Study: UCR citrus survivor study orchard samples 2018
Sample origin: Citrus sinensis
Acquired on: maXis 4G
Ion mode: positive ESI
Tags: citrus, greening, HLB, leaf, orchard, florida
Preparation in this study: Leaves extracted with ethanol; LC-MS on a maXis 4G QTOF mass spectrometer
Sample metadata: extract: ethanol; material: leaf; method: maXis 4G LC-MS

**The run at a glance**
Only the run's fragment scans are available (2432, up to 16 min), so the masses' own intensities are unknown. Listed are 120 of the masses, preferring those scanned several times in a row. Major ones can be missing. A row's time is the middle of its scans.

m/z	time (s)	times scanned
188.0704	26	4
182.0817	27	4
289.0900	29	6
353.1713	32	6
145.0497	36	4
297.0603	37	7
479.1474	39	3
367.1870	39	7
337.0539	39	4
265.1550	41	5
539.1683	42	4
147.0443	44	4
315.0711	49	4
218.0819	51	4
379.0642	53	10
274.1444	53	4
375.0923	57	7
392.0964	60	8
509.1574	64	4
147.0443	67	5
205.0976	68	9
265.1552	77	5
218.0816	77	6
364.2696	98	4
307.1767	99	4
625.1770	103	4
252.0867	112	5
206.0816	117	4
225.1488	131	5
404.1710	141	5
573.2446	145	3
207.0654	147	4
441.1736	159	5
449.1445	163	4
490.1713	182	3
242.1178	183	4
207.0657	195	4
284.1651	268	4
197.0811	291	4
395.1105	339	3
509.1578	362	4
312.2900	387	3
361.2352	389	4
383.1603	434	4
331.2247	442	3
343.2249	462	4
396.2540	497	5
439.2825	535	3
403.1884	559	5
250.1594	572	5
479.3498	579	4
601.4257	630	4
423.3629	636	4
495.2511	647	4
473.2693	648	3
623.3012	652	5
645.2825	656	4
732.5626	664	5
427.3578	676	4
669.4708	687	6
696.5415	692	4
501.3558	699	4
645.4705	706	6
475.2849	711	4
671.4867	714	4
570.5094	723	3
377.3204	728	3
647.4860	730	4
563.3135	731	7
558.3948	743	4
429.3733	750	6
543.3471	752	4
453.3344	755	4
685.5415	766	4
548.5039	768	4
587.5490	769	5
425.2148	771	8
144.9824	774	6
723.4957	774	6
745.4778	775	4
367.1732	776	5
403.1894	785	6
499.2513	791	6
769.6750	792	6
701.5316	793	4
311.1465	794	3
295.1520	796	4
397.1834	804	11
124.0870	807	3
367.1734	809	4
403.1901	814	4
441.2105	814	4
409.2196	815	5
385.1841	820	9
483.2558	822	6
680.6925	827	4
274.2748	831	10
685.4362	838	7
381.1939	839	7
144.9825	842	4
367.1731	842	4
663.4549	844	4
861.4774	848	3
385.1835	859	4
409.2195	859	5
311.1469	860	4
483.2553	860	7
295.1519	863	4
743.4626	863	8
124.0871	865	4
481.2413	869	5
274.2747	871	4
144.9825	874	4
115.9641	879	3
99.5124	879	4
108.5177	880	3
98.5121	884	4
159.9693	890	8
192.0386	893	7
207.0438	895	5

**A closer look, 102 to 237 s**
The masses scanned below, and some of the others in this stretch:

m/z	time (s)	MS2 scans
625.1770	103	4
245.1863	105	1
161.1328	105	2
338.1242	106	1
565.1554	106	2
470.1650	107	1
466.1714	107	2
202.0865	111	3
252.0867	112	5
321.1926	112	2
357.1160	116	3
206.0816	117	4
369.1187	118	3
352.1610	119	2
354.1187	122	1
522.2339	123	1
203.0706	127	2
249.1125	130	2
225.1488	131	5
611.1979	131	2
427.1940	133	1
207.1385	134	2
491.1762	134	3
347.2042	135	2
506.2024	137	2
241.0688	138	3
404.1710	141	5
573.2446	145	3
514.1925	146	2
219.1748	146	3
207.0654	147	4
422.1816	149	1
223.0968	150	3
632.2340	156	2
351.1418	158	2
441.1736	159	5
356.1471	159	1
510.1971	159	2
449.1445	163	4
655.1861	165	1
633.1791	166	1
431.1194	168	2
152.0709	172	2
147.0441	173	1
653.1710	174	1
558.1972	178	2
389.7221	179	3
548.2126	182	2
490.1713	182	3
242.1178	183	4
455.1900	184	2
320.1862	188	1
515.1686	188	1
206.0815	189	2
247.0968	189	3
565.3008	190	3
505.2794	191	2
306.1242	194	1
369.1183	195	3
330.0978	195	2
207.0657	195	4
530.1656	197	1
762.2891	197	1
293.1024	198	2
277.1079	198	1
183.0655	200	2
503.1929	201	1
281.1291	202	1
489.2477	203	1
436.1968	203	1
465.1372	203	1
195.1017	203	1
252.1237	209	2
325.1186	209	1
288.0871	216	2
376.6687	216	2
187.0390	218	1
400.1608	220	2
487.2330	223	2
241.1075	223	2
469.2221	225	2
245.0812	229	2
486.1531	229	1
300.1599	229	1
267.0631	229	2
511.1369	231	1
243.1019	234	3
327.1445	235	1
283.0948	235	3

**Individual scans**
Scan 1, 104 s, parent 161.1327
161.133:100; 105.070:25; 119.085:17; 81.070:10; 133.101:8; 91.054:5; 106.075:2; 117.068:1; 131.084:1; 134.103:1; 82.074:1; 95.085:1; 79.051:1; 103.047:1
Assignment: Composition C12H17+; not identified further. This scan alone may not settle the call.
Peak formulas, by exact mass:
81.070: C6H9+ (C6H8 lost)
91.054: C7H7+ (C5H10 lost)
95.085: C7H11+ (C5H6 lost)
105.070: C8H9+ (C4H8 lost)
119.085: C9H11+ (C3H6 lost)
133.101: C10H13+ (C2H4 lost)
161.133: C12H17+ precursor

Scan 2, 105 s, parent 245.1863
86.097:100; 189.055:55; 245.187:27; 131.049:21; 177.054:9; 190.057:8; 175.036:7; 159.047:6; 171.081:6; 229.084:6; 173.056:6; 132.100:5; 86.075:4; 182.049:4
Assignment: C12H25N2O3+; most likely C12H24N2O3 as [M+H]+. No structure assigned.
Candidates for C12H24N2O3 [M+H]+, with the chance of each:
H-Leu-Ile-OH, CCC(C)C(NC(=O)C(N)CC(C)C)C(=O)O 0.05
Leucylleucine, CC(C)CC(N)C(=O)NC(CC(C)C)C(=O)O 0.05
something else 0.90
Peak formulas, by exact mass:
86.097: C5H12N+
131.049: C9H7O+
245.187: C12H25N2O3+ precursor

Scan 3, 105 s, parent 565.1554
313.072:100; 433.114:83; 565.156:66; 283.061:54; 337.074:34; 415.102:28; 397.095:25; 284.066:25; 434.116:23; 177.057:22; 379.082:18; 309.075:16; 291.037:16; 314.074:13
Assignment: C26H29O14+; most likely C26H28O14 as [M+H]+. No structure assigned. Class: Flavonoids.
Candidates for C26H28O14 [M+H]+, with the chance of each:
Isovitexin 2''-O-arabinoside, O=c1cc(-c2ccc(O)cc2)oc2cc(O)c(C3OC(CO)C(O)C(O)C3OC3OCC(O)C(O)C3O)c(O)c12 0.10
O=c1cc(-c2ccc(O)cc2)oc2c(C3OC(CO)C(O)C(O)C3OC3OCC(O)C(O)C3O)c(O)cc(O)c12 0.06
O=c1cc(-c2ccc(O)cc2)oc2c(C3OC(CO)C(O)C(O)C3OC3OC(CO)C(O)C3O)c(O)cc(O)c12 0.04
something else 0.80
Peak formulas, by exact mass:
283.061: C16H11O5+
309.075: C18H13O5+
313.072: C17H13O6+
415.102: C21H19O9+
433.114: C21H21O10+
565.156: C26H29O14+ precursor

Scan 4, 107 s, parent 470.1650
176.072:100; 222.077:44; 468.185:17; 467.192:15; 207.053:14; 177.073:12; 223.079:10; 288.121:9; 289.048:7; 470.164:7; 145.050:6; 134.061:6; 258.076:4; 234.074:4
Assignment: Ion formula probably C21H28NO11+.
Peak formulas, by exact mass:
134.061: C8H8NO+
145.050: C6H9O4+
176.072: C10H10NO2+
207.053: C10H9NO4+•
258.076: C14H12NO4+
470.164: C21H28NO11+ precursor

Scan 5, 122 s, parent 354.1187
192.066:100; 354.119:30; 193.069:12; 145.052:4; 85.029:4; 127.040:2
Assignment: C16H20NO8+; most likely C16H19NO8 as [M+H]+. No structure assigned.
Peak formulas, by exact mass:
192.066: C10H10NO3+
354.119: C16H20NO8+ precursor

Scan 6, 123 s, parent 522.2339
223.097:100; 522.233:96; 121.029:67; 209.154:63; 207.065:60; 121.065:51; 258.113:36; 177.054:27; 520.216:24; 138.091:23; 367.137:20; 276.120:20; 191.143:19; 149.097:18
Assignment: Small ions: 121.065 C8H9O+. No confident formula. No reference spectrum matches.

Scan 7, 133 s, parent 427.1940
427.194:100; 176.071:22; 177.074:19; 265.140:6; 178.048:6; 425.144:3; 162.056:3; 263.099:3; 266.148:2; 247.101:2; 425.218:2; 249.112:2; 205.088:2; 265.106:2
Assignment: Ion formula probably C19H32NaO9+. This ion alone may not settle the call.

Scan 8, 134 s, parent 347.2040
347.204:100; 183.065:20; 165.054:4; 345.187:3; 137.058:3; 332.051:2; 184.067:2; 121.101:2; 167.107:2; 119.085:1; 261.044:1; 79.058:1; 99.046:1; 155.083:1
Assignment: Small ions: 167.107 C10H15O2+, 121.101 C9H13+, 119.085 C9H11+. No confident formula. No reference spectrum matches.

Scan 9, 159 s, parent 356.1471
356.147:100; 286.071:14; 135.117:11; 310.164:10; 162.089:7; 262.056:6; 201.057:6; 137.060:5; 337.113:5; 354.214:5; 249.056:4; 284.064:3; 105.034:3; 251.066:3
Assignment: Small ions: 137.060 C8H9O2+, 135.117 C10H15+. No confident formula. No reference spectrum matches.

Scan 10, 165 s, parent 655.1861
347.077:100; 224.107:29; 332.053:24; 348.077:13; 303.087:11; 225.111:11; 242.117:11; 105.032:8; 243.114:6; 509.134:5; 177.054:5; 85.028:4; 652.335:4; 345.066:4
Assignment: Composition C29H35O17+; not identified further.
Peak formulas, by exact mass:
85.028: C4H5O2+
177.054: C10H9O3+
303.087: C16H15O6+
332.053: C16H12O8+•
347.077: C17H15O8+

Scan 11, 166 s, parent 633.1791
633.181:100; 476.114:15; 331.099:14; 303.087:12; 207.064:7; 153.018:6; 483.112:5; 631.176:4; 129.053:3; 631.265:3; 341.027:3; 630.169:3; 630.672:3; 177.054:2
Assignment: Neohesperidin, COc1ccc(C2CC(=O)c3c(O)cc(OC4OC(CO)C(O)C(O)C4OC4OC(C)C(O)C(O)C4O)cc3O2)cc1O or a close isomer (C28H34O15, [M+Na]+).
Peak formulas, by exact mass:
153.018: C7H5O4+
177.054: C10H9O3+
207.064: C11H11O4+
303.087: C16H15O6+
341.027: C15H10NaO8+
476.114: C17H25NaO14+•
483.112: C19H24NaO13+
633.181: C28H34NaO15+ precursor

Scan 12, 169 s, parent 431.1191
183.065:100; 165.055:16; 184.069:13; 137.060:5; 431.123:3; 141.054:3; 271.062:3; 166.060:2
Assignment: C18H23O12+; most likely C18H22O12 as [M+H]+. No structure assigned.
Peak formulas, by exact mass:
137.060: C8H9O2+
165.055: C9H9O3+
183.065: C9H11O4+
431.123: C18H23O12+ precursor

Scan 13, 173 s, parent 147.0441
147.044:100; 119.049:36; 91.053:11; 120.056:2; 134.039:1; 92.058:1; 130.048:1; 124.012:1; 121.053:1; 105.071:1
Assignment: Composition C9H7O2+; not identified further.
Peak formulas, by exact mass:
91.053: C7H7+ (C2O2 lost)
119.049: C8H7O+ (CO lost)
147.044: C9H7O2+ precursor

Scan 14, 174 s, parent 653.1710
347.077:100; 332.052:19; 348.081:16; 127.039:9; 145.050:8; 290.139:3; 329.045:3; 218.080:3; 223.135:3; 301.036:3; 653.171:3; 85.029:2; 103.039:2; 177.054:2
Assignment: Composition C29H33O17+; not identified further.
Peak formulas, by exact mass:
127.039: C6H7O3+
145.050: C6H9O4+
332.052: C16H12O8+•
347.077: C17H15O8+
653.171: C29H33O17+ precursor

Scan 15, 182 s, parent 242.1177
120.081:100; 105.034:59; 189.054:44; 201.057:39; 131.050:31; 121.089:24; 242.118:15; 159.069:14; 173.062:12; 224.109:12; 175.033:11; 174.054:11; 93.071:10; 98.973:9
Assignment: Composition C15H16NO2+; not identified further.
Peak formulas, by exact mass:
105.034: C7H5O+
120.081: C8H10N+
121.089: C8H11N+•
159.069: C10H9NO+•
242.118: C15H16NO2+ precursor

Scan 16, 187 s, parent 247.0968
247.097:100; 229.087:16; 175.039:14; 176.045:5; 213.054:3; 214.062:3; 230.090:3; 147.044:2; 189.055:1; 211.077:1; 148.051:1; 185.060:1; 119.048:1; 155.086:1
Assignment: Marmesin, C14H14O4, [M+H]+, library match (level 2). SMILES CC(C)(O)C1Cc2cc3ccc(=O)oc3cc2O1.
Peak formulas, by exact mass:
147.044: C9H7O2+
155.086: C12H11+ (C2H4O4 lost)
175.039: C10H7O3+ (C4H8O lost)
185.060: C12H9O2+ (C2H6O2 lost)
189.055: C11H9O3+ (piece *C1Cc2cc3ccc(=O)oc3cc2O1)
213.054: C13H9O3+
214.062: C13H10O3+•
229.087: C14H13O3+ (H2O lost)
247.097: C14H15O4+ precursor

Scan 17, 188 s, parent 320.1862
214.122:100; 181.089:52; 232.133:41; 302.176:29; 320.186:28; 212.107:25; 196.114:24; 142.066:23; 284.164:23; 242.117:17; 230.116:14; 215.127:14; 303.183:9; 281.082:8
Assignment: C18H26NO4+; most likely C18H25NO4 as [M+H]+. No structure assigned. Class: Indoles and derivatives.
Peak formulas, by exact mass:
142.066: C10H8N+
214.122: C14H16NO+
232.133: C14H18NO2+ (C4H8O2 lost)
284.164: C18H22NO2+ (2 H2O lost)
302.176: C18H24NO3+ (H2O lost)
320.186: C18H26NO4+ precursor

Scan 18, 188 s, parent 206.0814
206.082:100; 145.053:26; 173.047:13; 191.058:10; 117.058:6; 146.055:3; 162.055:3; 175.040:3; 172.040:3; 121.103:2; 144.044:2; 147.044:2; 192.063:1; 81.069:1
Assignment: C11H12NO3+; most likely C11H11NO3 as [M+H]+. No structure assigned.
Candidates for C11H11NO3 [M+H]+, with the chance of each:
Swietenidin B, COc1c(OC)c2ccccc2[nH]c1=O 0.07
7,8-dimethoxy-2H-isoquinolin-1-one, COc1ccc2cc[nH]c(=O)c2c1OC 0.03
something else 0.90
Peak formulas, by exact mass:
117.058: C8H7N+•
144.044: C9H6NO+ (C2H6O2 lost)
145.053: C9H7NO+•
147.044: C9H7O2+ (C2H5NO lost)
162.055: C9H8NO2+ (C2H4O lost)
172.040: C10H6NO2+
173.047: C10H7NO2+•
191.058: C10H9NO3+•
206.082: C11H12NO3+ precursor

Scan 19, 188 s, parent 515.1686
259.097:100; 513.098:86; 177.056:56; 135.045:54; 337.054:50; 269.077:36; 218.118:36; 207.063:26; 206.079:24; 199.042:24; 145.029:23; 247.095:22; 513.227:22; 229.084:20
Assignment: Elutes with scan 16, and together they fit one molecule, C14H14O4, as [M+H]+ there and [2M+Na]+ here. So this ion is probably C28H28NaO8+.

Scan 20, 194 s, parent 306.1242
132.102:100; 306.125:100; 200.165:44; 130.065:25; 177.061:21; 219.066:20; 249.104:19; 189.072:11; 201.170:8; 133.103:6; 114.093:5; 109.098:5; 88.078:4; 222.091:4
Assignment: Small ions: 130.065 C9H8N+. Possible markers: 130.065 (indole methylene). No confident formula. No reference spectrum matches.

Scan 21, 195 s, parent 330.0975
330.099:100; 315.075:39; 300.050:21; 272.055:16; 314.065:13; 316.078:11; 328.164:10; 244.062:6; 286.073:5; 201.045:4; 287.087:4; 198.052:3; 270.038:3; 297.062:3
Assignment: C17H16NO6+; most likely C17H15NO6 as [M+H]+. No structure assigned.

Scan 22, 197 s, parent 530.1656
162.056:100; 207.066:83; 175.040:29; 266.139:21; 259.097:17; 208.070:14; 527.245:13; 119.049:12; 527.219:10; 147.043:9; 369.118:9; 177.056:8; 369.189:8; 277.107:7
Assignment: C26H28NO11+; most likely C26H27NO11 as [M+H]+. No structure assigned. This scan alone may not settle the call.
Peak formulas, by exact mass:
119.049: C8H7O+
147.043: C9H7O2+
162.056: C9H8NO2+
175.040: C10H7O3+
177.056: C10H9O3+
207.066: C11H11O4+
259.097: C15H15O4+
266.139: C14H20NO4+
277.107: C15H17O5+
369.118: C17H21O9+

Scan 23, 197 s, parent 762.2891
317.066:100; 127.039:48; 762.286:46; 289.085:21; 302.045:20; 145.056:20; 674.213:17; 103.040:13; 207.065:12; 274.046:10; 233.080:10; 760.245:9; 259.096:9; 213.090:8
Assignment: Small ions: 127.039 C6H7O3+, 103.040 C4H7O3+. No confident formula. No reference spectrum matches.

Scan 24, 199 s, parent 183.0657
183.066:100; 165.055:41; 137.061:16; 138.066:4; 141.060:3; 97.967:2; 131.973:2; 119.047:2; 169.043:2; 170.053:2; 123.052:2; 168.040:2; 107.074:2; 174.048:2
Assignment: C9H11O4+; most likely C9H10O4 as [M+H]+. No structure assigned.
Peak formulas, by exact mass:
137.061: C8H9O2+ (CH2O2 lost)
165.055: C9H9O3+ (H2O lost)
183.066: C9H11O4+ precursor

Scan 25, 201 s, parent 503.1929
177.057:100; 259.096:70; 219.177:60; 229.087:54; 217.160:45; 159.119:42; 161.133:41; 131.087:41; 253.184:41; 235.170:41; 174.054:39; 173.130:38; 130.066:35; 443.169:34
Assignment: Ion formula probably C26H31O10+. This scan alone may not settle the call.

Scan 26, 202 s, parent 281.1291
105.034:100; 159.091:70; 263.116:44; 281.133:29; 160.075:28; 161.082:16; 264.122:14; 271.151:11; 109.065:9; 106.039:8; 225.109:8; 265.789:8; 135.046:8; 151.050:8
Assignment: C17H17N2O2+; most likely C17H16N2O2 as [M+H]+. No structure assigned.
Peak formulas, by exact mass:
105.034: C7H5O+
109.065: C7H9O+
151.050: C7H7N2O2+
159.091: C10H11N2+
160.075: C10H10NO+

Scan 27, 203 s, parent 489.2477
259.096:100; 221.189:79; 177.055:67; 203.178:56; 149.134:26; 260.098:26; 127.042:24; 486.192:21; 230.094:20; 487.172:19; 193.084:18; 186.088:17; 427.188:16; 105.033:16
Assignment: Ion formula probably C27H37O8+. This scan alone may not settle the call.

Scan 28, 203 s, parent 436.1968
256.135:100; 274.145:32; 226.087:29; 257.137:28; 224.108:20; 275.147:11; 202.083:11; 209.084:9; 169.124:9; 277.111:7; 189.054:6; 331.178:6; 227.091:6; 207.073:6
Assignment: C22H30NO8+; most likely C22H29NO8 as [M+H]+. No structure assigned.

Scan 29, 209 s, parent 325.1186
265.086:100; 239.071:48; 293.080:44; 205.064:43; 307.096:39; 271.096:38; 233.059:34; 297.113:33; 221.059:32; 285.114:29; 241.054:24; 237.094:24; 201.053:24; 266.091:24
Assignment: Ranked ion formulas (unconfirmed): C18H17N2O4+ 0.68. The first would be C18H16N2O4 as [M+H]+. Assuming C18H17N2O4+: peaks explained: 271.096 C16H15O4+, 265.086 C17H13O3+, 239.071 C15H11O3+, 221.059 C15H9O2+. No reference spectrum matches.

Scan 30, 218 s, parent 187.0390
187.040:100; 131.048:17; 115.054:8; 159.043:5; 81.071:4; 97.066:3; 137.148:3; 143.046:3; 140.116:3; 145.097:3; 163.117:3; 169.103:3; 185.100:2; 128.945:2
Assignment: Tentatively angelicin, O=c1ccc2ccc3occc3c2o1 or a related isomer (C11H6O3, [M+H]+).

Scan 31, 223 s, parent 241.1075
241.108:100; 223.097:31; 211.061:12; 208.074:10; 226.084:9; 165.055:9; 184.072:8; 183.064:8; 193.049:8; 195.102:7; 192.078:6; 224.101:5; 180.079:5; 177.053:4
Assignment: C12H17O5+; most likely C12H16O5 as [M+H]+. No structure assigned.
Candidates for C12H16O5 [M+H]+, with the chance of each:
2',3',4',6'-Tetramethoxyacetophenone, COc1cc(OC)c(C(C)=O)c(OC)c1OC 0.17
something else 0.83
Peak formulas, by exact mass:
165.055: C9H9O3+ (C3H8O2 lost)
180.079: C10H12O3+•
192.078: C11H12O3+•
193.049: C10H9O4+
195.102: C11H15O3+ (CH2O2 lost)
211.061: C10H11O5+ (C2H6 lost)
223.097: C12H15O4+ (H2O lost)
226.084: C11H14O5+•
241.108: C12H17O5+ precursor

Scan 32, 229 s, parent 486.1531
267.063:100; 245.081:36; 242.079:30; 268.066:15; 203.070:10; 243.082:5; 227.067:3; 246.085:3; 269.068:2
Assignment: Ion formula probably C26H25NNaO7+.
Peak formulas, by exact mass:
203.070: C12H11O3+
242.079: C12H13NNaO3+
245.081: C14H13O4+
267.063: C14H12NaO4+

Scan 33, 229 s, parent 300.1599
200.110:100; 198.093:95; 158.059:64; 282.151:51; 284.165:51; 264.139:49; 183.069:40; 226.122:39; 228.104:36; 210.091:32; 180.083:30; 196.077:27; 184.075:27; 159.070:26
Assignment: Composition C18H22NO3+; not identified further.

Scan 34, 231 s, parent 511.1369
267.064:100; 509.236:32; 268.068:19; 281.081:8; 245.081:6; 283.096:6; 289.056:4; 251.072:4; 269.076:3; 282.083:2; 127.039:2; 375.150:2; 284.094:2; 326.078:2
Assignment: Composition C28H24NaO8+; not identified further. This ion alone may not settle the call.
Peak formulas, by exact mass:
245.081: C14H13O4+
267.064: C14H12NaO4+
281.081: C17H13O4+

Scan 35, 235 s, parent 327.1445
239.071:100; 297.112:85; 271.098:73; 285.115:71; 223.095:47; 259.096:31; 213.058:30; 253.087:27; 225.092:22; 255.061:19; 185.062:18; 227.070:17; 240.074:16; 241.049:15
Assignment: Likely metal adduct ion.

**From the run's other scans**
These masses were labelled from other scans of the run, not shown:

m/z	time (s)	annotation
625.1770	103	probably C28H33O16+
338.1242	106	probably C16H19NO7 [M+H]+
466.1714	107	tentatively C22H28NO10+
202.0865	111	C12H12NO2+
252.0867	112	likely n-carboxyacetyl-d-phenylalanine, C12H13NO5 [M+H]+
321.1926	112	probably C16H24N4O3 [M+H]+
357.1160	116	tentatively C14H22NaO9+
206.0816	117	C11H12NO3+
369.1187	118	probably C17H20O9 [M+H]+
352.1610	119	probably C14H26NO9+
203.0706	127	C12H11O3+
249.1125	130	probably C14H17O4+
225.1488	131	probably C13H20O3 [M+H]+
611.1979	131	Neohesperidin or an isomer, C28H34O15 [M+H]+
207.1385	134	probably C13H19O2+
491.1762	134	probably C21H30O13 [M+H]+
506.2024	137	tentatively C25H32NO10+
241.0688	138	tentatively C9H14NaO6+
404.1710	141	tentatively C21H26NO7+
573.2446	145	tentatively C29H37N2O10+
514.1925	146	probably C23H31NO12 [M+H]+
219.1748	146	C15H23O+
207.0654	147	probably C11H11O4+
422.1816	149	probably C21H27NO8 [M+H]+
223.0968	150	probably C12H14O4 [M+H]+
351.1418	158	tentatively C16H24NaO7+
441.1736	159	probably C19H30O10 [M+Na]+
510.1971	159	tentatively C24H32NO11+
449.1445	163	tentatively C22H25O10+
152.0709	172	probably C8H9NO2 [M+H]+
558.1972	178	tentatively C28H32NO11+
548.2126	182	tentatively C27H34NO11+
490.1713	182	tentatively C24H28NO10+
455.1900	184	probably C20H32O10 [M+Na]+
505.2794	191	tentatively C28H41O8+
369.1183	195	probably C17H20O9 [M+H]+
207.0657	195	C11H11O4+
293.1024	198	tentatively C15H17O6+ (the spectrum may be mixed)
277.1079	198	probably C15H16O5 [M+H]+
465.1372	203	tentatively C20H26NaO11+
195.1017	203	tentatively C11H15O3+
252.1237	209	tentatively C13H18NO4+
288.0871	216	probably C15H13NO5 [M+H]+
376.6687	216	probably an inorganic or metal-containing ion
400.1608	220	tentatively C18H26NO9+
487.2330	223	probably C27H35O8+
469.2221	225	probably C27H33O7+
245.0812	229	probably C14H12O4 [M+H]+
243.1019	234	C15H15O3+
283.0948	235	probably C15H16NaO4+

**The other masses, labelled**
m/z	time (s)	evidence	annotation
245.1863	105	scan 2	probably C12H24N2O3 [M+H]+
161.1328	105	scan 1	probably C12H17+
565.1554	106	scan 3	probably C26H28O14 [M+H]+
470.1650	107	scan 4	tentatively C21H28NO11+
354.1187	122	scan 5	probably C16H19NO8 [M+H]+
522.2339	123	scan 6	unassigned
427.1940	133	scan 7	tentatively C19H32NaO9+
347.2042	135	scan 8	unassigned
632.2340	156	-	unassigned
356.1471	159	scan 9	unassigned
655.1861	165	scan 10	C29H35O17+
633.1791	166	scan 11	Neohesperidin or an isomer, C28H34O15 [M+Na]+
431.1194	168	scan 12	probably C18H22O12 [M+H]+
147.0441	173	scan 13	C9H7O2+
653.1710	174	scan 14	C29H33O17+
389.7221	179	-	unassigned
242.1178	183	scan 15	C15H16NO2+
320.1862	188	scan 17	probably C18H25NO4 [M+H]+
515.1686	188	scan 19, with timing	probably [2M+Na]+ of the molecule that gives 247.0968 (putatively Marmesin)
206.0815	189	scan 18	probably C11H11NO3 [M+H]+
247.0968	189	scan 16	putatively Marmesin, C14H14O4 [M+H]+
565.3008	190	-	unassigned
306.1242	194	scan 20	unassigned
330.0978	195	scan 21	probably C17H15NO6 [M+H]+
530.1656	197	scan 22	probably C26H27NO11 [M+H]+
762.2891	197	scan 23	unassigned
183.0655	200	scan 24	probably C9H10O4 [M+H]+
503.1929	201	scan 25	tentatively C26H31O10+
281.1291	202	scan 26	probably C17H16N2O2 [M+H]+
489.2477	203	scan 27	tentatively C27H37O8+
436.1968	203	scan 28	probably C22H29NO8 [M+H]+
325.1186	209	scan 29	unassigned
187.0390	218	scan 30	tentatively angelicin or an isomer, C11H6O3 [M+H]+
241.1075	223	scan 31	probably C12H16O5 [M+H]+
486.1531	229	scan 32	tentatively C26H25NNaO7+
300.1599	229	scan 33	probably C18H22NO3+
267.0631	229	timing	probably [M+Na]+ of the molecule that gives 245.0812 (C14H12O4)
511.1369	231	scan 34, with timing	probably [2M+Na]+ of the molecule that gives 245.0812 (C14H12O4)
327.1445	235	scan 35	probably a metal adduct ion

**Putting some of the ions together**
- At 189 s, 2 masses probably come from one molecule, putatively Marmesin (C14H14O4): 247.0968 [M+H]+ and 515.1686 [2M+Na]+.
- At 229 s, 3 masses probably come from one molecule, C14H12O4: 245.0812 [M+H]+, 267.0631 [M+Na]+ and 511.1369 [2M+Na]+.